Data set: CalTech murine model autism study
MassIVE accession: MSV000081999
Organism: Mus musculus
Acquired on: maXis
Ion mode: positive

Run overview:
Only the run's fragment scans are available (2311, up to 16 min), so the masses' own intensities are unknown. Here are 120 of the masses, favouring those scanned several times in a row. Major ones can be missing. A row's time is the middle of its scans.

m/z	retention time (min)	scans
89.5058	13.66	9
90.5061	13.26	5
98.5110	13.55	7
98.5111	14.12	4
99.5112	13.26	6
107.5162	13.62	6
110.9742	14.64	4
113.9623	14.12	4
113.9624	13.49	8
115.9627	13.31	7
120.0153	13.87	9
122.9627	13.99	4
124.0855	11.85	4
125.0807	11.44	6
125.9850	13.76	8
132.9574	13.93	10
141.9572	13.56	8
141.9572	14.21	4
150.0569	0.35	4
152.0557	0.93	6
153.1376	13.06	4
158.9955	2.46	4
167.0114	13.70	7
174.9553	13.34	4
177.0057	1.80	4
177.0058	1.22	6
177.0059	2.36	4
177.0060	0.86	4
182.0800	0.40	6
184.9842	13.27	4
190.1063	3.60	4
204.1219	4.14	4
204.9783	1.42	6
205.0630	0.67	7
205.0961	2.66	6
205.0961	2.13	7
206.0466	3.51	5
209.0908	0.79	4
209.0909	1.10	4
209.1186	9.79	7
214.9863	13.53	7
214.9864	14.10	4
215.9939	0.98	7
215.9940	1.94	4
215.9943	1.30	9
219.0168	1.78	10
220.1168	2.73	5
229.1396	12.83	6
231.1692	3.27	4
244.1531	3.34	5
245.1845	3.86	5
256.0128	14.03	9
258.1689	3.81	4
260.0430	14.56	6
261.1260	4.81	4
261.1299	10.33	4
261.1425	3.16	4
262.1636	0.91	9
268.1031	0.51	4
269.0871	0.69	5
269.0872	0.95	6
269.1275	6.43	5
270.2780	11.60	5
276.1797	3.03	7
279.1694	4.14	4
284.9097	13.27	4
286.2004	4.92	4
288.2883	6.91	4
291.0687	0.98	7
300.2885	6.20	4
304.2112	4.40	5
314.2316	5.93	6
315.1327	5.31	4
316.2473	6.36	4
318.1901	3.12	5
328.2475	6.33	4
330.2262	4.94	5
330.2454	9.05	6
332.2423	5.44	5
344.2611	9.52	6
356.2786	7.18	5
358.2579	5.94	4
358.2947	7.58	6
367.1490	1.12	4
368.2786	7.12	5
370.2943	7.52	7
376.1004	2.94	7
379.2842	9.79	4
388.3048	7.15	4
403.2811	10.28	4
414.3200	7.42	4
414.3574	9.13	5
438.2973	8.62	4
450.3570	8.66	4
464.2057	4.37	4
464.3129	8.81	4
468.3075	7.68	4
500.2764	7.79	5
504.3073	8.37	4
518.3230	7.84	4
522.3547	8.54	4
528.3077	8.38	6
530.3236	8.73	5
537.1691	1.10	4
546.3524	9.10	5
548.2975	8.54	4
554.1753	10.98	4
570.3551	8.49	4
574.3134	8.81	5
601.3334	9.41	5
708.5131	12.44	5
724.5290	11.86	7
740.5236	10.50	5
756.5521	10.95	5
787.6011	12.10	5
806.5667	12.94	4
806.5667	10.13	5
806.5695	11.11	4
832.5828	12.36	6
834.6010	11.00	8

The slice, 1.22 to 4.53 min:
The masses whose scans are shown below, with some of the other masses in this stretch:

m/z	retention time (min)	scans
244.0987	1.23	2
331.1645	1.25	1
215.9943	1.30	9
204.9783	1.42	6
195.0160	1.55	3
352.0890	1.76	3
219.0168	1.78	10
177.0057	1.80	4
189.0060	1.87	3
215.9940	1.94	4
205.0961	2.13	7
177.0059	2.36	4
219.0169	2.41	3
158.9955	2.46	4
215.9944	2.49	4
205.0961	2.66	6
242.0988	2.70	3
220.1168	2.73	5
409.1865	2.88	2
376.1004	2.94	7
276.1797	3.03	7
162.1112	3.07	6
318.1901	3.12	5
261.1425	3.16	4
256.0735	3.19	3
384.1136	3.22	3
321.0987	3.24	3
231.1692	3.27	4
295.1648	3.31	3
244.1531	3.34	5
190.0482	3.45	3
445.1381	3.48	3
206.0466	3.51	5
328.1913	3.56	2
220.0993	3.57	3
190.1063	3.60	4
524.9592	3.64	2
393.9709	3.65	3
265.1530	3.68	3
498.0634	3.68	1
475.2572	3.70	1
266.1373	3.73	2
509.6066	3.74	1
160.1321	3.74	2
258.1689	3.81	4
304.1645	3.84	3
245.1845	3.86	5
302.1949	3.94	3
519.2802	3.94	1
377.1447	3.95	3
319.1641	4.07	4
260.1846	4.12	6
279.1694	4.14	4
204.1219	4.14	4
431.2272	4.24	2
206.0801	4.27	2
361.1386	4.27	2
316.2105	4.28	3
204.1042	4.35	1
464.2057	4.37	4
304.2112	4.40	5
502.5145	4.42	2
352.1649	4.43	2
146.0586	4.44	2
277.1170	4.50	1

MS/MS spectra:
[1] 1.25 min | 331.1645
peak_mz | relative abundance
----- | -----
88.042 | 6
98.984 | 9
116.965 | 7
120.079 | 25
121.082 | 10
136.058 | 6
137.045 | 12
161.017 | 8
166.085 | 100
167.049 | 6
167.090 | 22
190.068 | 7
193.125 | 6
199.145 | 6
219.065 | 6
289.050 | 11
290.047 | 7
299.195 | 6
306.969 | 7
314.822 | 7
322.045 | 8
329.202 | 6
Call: Composition C18H23N2O4+; not identified further. Confidence 0.97.
Fragment ions: 199.145 C15H19+ | 167.049 C12H7O+ | 166.085 C9H12NO2+ | 136.058 C4H10NO4+ | 120.079 C8H10N+

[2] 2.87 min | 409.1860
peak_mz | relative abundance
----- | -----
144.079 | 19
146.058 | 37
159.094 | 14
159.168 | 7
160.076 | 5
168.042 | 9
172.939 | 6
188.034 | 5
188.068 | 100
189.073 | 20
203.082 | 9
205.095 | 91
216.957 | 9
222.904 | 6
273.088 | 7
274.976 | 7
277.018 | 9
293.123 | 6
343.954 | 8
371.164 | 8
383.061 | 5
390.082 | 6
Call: Composition C22H25N4O4+; not identified further. Confidence 0.97.
Fragment ions: 293.123 C13H17N4O4+ | 205.095 C11H13N2O2+ | 188.068 C11H10NO2+ | 188.034 C10H6NO3+ | 144.079 C10H10N+

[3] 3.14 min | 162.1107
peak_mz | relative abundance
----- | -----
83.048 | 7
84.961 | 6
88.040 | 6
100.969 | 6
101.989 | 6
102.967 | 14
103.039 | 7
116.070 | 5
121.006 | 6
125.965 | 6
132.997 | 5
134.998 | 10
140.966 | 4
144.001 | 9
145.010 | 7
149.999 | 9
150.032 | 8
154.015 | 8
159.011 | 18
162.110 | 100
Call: Fragments with one fitting formula: 116.070 C5H10NO2+, 88.040 C3H6NO2+. Formula: undetermined. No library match.

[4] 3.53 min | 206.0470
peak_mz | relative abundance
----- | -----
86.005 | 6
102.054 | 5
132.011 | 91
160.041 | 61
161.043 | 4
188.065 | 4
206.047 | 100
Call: Ion C7H12NO4S+, likely [M+H]+ of C7H11NO4S; structure open. Confidence 0.93.
Fragment ions: 206.047 C7H12NO4S+ precursor | 160.041 C6H10NO2S+ (loss of CH2O2) | 132.011 C4H6NO2S+ (loss of C3H6O2) | 102.054 C4H8NO2+ | 86.005 C3H4NS+
Candidates for C7H11NO4S [M+H]+, with the chance of each: 2-ethoxycarbonyl-1,3-thiazolidine-4-carboxylic acid, CCOC(=O)C1NC(C(=O)O)CS1, p=18% | CC(C(=O)O)C1NC(C(=O)O)CS1 (in silico), p=9% | none of these, p=73%

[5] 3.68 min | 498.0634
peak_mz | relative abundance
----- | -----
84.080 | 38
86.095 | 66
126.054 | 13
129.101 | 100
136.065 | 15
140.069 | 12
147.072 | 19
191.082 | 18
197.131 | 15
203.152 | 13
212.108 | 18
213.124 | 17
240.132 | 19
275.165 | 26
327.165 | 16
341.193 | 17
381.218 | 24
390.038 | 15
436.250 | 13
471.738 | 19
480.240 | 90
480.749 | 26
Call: Fragments with one fitting formula: 86.095 C5H12N+, 84.080 C5H10N+. Possible markers: 86.095 (leucine or isoleucine immonium), 84.080 (lysine or pipecolate immonium). Formula: undetermined. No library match.

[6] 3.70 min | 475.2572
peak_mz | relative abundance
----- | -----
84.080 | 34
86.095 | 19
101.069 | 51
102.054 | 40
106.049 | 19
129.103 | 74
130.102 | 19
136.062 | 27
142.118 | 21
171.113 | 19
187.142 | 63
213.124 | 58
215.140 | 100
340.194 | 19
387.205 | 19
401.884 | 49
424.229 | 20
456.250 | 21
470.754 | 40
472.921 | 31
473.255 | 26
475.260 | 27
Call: Fragments with one fitting formula: 106.049 C3H8NO3+, 102.054 C4H8NO2+, 101.069 C4H9N2O+, 86.095 C5H12N+, 84.080 C5H10N+. Possible markers: 86.095 (leucine or isoleucine immonium), 84.080 (lysine or pipecolate immonium). Formula: undetermined. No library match.

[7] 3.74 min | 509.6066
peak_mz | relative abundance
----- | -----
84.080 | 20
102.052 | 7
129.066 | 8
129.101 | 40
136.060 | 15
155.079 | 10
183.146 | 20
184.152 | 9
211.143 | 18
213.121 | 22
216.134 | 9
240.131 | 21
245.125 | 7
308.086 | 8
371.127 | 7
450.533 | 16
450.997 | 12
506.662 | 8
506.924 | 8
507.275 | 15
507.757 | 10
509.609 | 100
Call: Neutral losses: C3H9N to 450.533. Fragments with one fitting formula: 84.080 C5H10N+. Possible markers: 84.080 (lysine or pipecolate immonium). Formula: undetermined. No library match.

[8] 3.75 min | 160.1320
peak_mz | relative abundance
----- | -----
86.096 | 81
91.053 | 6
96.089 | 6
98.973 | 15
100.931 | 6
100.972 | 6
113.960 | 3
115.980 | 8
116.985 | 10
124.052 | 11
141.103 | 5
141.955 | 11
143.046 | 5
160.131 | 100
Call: Composition C8H18NO2+; not identified further. This scan alone may not settle the call. Confidence 0.96.
Fragment ions: 160.131 C8H18NO2+ precursor | 86.096 C5H12N+ (loss of C3H6O2)

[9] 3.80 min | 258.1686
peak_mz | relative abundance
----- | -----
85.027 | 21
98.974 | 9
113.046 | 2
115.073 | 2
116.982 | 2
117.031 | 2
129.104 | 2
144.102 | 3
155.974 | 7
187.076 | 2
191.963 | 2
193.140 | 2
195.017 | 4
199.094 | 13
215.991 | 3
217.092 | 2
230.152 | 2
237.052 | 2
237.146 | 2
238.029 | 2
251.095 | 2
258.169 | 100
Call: Lipid: CAR 6:1 (C13H23NO4, [M+H]+).
Fragment ions: 258.169 C13H24NO4+ precursor | 199.094 C10H15O4+ (loss of C3H9N) | 144.102 C7H14NO2+ | 85.027 C4H5O2+

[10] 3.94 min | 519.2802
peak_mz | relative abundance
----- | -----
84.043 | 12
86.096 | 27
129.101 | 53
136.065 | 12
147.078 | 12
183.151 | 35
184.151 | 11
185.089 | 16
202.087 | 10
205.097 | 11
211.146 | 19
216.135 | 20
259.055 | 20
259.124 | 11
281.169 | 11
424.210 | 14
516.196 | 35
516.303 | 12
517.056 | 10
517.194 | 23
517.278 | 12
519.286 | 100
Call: Fragments with one fitting formula: 86.096 C5H12N+, 84.043 C4H6NO+. Possible markers: 86.096 (leucine or isoleucine immonium), 84.043 (glutamate or glutamine fragment). Formula: undetermined. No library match.

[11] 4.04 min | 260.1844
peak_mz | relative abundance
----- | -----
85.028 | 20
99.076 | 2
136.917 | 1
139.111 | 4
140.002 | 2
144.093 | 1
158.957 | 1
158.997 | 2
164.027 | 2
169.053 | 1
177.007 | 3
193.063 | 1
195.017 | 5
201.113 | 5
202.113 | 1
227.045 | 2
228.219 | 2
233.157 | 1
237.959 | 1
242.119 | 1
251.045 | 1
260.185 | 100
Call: Composition C13H26NO4+; not identified further. Confidence 0.99.
Fragment ions: 260.185 C13H26NO4+ precursor | 139.111 C9H15O+ | 85.028 C4H5O2+

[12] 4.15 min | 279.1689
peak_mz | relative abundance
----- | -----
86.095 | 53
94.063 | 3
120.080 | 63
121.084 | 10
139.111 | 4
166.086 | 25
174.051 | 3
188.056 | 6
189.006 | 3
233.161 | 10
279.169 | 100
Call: Tentative: H-Leu-Phe-OH (C15H22N2O3, [M+H]+), CC(C)CC(N)C(=O)NC(Cc1ccccc1)C(=O)O, or a close isomer. The spectrum does not separate it from Phenylalanylisoleucine (CCC(C)C(NC(=O)C(N)Cc1ccccc1)C(=O)O).
Fragment ions: 279.169 C15H23N2O3+ precursor | 166.086 C9H12NO2+ | 120.080 C8H10N+ | 94.063 C6H8N+ | 86.095 C5H12N+

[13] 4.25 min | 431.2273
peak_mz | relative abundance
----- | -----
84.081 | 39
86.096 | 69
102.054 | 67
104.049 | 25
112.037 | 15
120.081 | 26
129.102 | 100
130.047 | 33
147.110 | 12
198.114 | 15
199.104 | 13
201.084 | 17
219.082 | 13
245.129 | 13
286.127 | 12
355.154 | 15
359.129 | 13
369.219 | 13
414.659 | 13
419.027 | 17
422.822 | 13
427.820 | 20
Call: Fragments with one fitting formula: 147.110 C6H15N2O2+, 104.049 C7H6N+, 102.054 C4H8NO2+, 86.096 C5H12N+, 84.081 C5H10N+. Possible markers: 86.096 (leucine or isoleucine immonium), 84.081 (lysine or pipecolate immonium). Formula: undetermined. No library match.

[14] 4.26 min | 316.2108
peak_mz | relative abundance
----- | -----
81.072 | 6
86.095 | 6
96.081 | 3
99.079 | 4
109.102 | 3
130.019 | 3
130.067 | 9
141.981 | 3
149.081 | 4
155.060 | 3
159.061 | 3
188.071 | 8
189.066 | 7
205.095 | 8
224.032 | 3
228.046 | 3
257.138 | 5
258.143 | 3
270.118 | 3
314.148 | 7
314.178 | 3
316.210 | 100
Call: Ion formula probably C16H30NO5+. This scan alone may not settle the call.

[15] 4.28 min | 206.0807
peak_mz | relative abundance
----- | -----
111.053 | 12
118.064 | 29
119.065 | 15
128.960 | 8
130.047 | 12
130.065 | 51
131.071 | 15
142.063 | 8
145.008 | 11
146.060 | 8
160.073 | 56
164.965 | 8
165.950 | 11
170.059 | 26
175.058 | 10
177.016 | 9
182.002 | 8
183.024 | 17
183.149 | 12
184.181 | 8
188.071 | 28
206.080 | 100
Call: Composition C11H12NO3+; not identified further. This scan alone may not settle the call.

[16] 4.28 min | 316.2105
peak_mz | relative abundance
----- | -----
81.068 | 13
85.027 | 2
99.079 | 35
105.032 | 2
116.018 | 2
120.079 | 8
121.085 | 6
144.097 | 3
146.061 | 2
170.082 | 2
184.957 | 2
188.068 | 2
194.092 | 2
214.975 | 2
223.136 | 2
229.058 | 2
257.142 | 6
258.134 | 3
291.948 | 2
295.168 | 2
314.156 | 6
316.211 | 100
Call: Ion C16H30NO5+, likely [M+H]+ of C16H29NO5; structure open. Confidence 0.83.
Fragment ions: 316.211 C16H30NO5+ precursor | 121.085 C5H13O3+ | 120.079 C8H10N+ | 105.032 C7H5O+ | 99.079 C6H11O+ | 85.027 C4H5O2+ | 81.068 C6H9+

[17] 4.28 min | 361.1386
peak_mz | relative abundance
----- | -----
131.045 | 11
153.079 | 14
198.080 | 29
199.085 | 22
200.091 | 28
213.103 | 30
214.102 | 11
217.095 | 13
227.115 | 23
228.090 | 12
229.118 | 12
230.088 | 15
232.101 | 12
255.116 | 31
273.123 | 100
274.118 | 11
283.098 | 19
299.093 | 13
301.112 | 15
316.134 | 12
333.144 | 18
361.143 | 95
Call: Neutral losses: CO to 333.144, C6H10O5 to 199.085. Formula: undetermined. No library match.

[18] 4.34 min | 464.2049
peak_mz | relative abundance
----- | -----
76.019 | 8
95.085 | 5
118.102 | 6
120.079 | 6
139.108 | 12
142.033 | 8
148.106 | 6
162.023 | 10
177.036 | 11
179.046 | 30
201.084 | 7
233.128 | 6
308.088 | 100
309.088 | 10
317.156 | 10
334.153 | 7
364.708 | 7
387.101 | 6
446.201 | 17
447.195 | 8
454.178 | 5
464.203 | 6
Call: [M+H]+ of C19H33N3O8S; a weak lead is 4-hydroxynonenal glutathione, CCCCCC(O)C(CC=O)SCC(NC(=O)CCC(N)C(=O)O)C(=O)NCC(=O)O or something close to it. Confidence 0.58.
Fragment ions: 464.203 C19H34N3O8S+ precursor | 317.156 C15H25O7+ | 308.088 C10H18N3O6S+ | 177.036 C10H9OS+ | 162.023 C8H6N2S+• | 148.106 C5H14N3O2+ | 142.033 C2H8NO6+ | 120.079 C8H10N+ | 95.085 C7H11+

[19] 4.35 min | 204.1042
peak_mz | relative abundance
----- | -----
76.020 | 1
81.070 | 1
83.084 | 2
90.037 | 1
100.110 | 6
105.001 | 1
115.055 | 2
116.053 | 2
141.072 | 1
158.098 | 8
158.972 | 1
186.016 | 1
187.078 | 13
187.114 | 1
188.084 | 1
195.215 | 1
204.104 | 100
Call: Ion C9H18NO2S+, likely [M+H]+ of C9H17NO2S; structure open. Confidence 0.98. Class: Carboxylic acids and derivatives.
Fragment ions: 204.104 C9H18NO2S+ precursor | 187.078 C9H15O2S+ (loss of NH3) | 158.098 C8H16NS+ (loss of CH2O2) | 141.072 C8H13S+ (loss of CH5NO2) | 116.053 C5H10NS+ (loss of C4H8O2) | 100.110 C6H14N+ | 90.037 C3H8NS+ | 83.084 C6H11+ | 81.070 C6H9+ | 76.020 C2H6NS+
Candidates for C9H17NO2S [M+H]+, with the chance of each: 2-pentyl-1,3-thiazolidine-4-carboxylic acid, CCCCCC1NC(C(=O)O)CS1, p=25% | 2-pentan-2-yl-1,3-thiazolidine-4-carboxylic acid, CCCC(C)C1NC(C(=O)O)CS1, p=10% | CC(C)CCC1NC(C(=O)O)CS1 (in silico), p=6% | none of these, p=59%

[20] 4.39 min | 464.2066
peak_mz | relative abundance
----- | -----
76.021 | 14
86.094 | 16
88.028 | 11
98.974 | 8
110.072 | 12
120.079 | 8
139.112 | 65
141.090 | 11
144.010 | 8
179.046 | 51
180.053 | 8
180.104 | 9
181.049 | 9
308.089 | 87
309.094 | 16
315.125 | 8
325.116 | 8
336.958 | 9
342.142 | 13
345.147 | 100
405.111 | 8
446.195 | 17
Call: [M+H]+ of C19H33N3O8S; a weak lead is 4-hydroxynonenal glutathione, CCCCCC(O)C(CC=O)SCC(NC(=O)CCC(N)C(=O)O)C(=O)NCC(=O)O or something close to it. Confidence 0.58.
Fragment ions: 446.195 C19H32N3O7S+ (loss of H2O) | 342.142 C18H20N3O4+ | 315.125 C15H23O5S+ | 308.089 C10H18N3O6S+ | 180.104 C7H18NO2S+ | 179.046 C5H11N2O3S+ | 144.010 C5H6NO2S+ | 141.090 C8H13O2+ | 120.079 C8H10N+ | 98.974 H3O4S+ | 76.021 C2H6NS+
Candidates for C19H33N3O8S [M+H]+, with the chance of each: 4-hydroxynonenal glutathione, CCCCCC(O)C(CC=O)SCC(NC(=O)CCC(N)C(=O)O)C(=O)NCC(=O)O, p=22% | GSHNA, CCCCCC1OC(O)CC1SCC(NC(=O)CCC(N)C(=O)O)C(=O)NCC(=O)O, p=18% | none of these, p=60%

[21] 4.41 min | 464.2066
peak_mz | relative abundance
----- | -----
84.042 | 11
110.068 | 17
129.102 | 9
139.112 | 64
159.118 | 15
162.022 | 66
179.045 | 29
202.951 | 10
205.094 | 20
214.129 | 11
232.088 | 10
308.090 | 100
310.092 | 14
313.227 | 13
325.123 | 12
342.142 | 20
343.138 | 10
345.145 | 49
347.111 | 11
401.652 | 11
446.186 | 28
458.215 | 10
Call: [M+H]+ of C19H33N3O8S; a weak lead is 4-hydroxynonenal glutathione, CCCCCC(O)C(CC=O)SCC(NC(=O)CCC(N)C(=O)O)C(=O)NCC(=O)O or something close to it. Confidence 0.58.
Fragment ions: 347.111 C15H23O7S+ | 345.145 C15H25N2O5S+ | 342.142 C18H20N3O4+ | 313.227 C17H33N2OS+ | 232.088 C12H14N3S+ | 159.118 C9H19S+ | 139.112 C9H15O+ | 129.102 C6H13N2O+
Candidates for C19H33N3O8S [M+H]+, with the chance of each: 4-hydroxynonenal glutathione, CCCCCC(O)C(CC=O)SCC(NC(=O)CCC(N)C(=O)O)C(=O)NCC(=O)O, p=32% | GSHNA, CCCCCC1OC(O)CC1SCC(NC(=O)CCC(N)C(=O)O)C(=O)NCC(=O)O, p=26% | none of these, p=42%

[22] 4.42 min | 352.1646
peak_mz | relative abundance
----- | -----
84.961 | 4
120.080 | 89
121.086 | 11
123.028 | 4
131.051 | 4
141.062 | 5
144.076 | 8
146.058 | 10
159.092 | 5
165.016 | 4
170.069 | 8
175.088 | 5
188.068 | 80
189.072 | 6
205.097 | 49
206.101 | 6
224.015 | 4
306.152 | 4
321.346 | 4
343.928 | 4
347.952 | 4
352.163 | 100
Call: [M+H]+ of C20H21N3O3. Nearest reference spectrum H-phe-trp-oh, NC(Cc1ccccc1)C(=O)NC(Cc1c[nH]c2ccccc12)C(=O)O; the fit is partial, so an isomer is as likely.
Fragment ions: 352.163 C20H22N3O3+ precursor | 205.097 C11H13N2O2+ | 188.068 C11H10NO2+ | 159.092 C10H11N2+ | 146.058 C9H8NO+ | 144.076 C5H10N3O2+ | 120.080 C8H10N+

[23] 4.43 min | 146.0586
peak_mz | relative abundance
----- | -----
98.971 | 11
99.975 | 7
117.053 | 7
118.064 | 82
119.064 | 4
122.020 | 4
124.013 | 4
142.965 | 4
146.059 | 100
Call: Ion formula probably C9H8NO+. This scan alone may not settle the call. Confidence 0.89.
Fragment ions: 146.059 C9H8NO+ precursor | 118.064 C8H8N+ (loss of CO)

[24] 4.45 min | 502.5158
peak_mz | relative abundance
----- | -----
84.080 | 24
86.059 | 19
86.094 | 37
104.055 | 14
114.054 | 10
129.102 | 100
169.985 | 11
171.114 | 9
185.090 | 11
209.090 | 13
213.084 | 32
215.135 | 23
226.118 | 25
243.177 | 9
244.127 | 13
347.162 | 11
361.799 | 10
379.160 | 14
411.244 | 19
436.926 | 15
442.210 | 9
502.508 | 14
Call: Fragments with one fitting formula: 114.054 C5H8NO2+, 86.059 C4H8NO+, 84.080 C5H10N+. Possible markers: 84.080 (lysine or pipecolate immonium). Formula: undetermined. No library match.

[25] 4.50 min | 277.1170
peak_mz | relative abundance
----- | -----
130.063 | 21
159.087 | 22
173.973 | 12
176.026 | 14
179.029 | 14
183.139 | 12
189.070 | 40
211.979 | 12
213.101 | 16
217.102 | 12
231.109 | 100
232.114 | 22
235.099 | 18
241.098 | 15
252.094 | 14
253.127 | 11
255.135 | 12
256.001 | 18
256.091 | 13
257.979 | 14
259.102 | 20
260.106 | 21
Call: Ion C14H17N2O4+, likely [M+H]+ of C14H16N2O4; structure open. Much of the strong signal is not assigned to this ion.

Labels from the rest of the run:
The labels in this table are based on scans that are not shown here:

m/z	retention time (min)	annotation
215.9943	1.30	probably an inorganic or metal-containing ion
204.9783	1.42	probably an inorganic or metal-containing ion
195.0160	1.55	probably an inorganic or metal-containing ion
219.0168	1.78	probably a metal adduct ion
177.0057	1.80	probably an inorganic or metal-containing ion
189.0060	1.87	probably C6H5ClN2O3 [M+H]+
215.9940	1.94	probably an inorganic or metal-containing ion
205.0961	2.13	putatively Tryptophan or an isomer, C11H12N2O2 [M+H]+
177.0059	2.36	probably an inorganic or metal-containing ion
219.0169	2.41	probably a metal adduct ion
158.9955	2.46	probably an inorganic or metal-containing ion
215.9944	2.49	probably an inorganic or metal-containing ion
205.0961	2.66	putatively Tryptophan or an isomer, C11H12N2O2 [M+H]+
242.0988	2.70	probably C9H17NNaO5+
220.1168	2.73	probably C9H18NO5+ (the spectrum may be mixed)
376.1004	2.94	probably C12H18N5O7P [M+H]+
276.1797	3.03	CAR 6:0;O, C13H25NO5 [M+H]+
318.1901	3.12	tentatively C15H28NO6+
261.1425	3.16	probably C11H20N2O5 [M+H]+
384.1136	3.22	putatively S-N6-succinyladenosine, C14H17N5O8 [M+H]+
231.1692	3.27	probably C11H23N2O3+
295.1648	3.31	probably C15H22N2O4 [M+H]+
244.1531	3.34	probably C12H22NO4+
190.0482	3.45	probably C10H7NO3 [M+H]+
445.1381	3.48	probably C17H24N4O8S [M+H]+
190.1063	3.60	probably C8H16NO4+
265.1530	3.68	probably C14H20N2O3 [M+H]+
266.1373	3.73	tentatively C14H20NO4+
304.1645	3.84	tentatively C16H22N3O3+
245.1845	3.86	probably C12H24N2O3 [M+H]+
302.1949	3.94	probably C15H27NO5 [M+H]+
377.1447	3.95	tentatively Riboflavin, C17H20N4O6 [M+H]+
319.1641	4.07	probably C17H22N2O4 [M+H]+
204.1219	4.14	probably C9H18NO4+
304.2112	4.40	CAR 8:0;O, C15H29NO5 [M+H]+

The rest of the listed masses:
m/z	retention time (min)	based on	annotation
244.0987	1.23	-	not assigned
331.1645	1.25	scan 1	C18H23N2O4+
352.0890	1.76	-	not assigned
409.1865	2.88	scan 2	C22H25N4O4+
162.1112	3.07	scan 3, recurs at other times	not assigned (perhaps background, or a peak's tail)
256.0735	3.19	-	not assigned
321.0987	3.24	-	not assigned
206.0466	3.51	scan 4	probably C7H11NO4S [M+H]+
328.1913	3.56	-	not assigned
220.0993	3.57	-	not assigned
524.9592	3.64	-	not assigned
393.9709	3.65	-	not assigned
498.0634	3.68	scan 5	not assigned
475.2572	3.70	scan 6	not assigned
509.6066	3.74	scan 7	not assigned
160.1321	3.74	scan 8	probably C8H18NO2+
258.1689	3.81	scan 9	CAR 6:1, C13H23NO4 [M+H]+
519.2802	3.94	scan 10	not assigned
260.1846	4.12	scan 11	C13H26NO4+
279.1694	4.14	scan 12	tentatively H-Leu-Phe-OH or an isomer, C15H22N2O3 [M+H]+
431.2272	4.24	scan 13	not assigned
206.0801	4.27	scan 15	probably C11H12NO3+
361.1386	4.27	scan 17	not assigned
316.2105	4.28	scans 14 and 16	probably C16H29NO5 [M+H]+
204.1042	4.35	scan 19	probably C9H17NO2S [M+H]+
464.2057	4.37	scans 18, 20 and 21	tentatively 4-hydroxynonenal glutathione or an isomer, C19H33N3O8S [M+H]+
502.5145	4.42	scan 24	not assigned
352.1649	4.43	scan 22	tentatively H-phe-trp-oh or an isomer, C20H21N3O3 [M+H]+
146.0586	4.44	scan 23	tentatively C9H8NO+
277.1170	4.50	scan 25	probably C14H16N2O4 [M+H]+ (the spectrum may be mixed)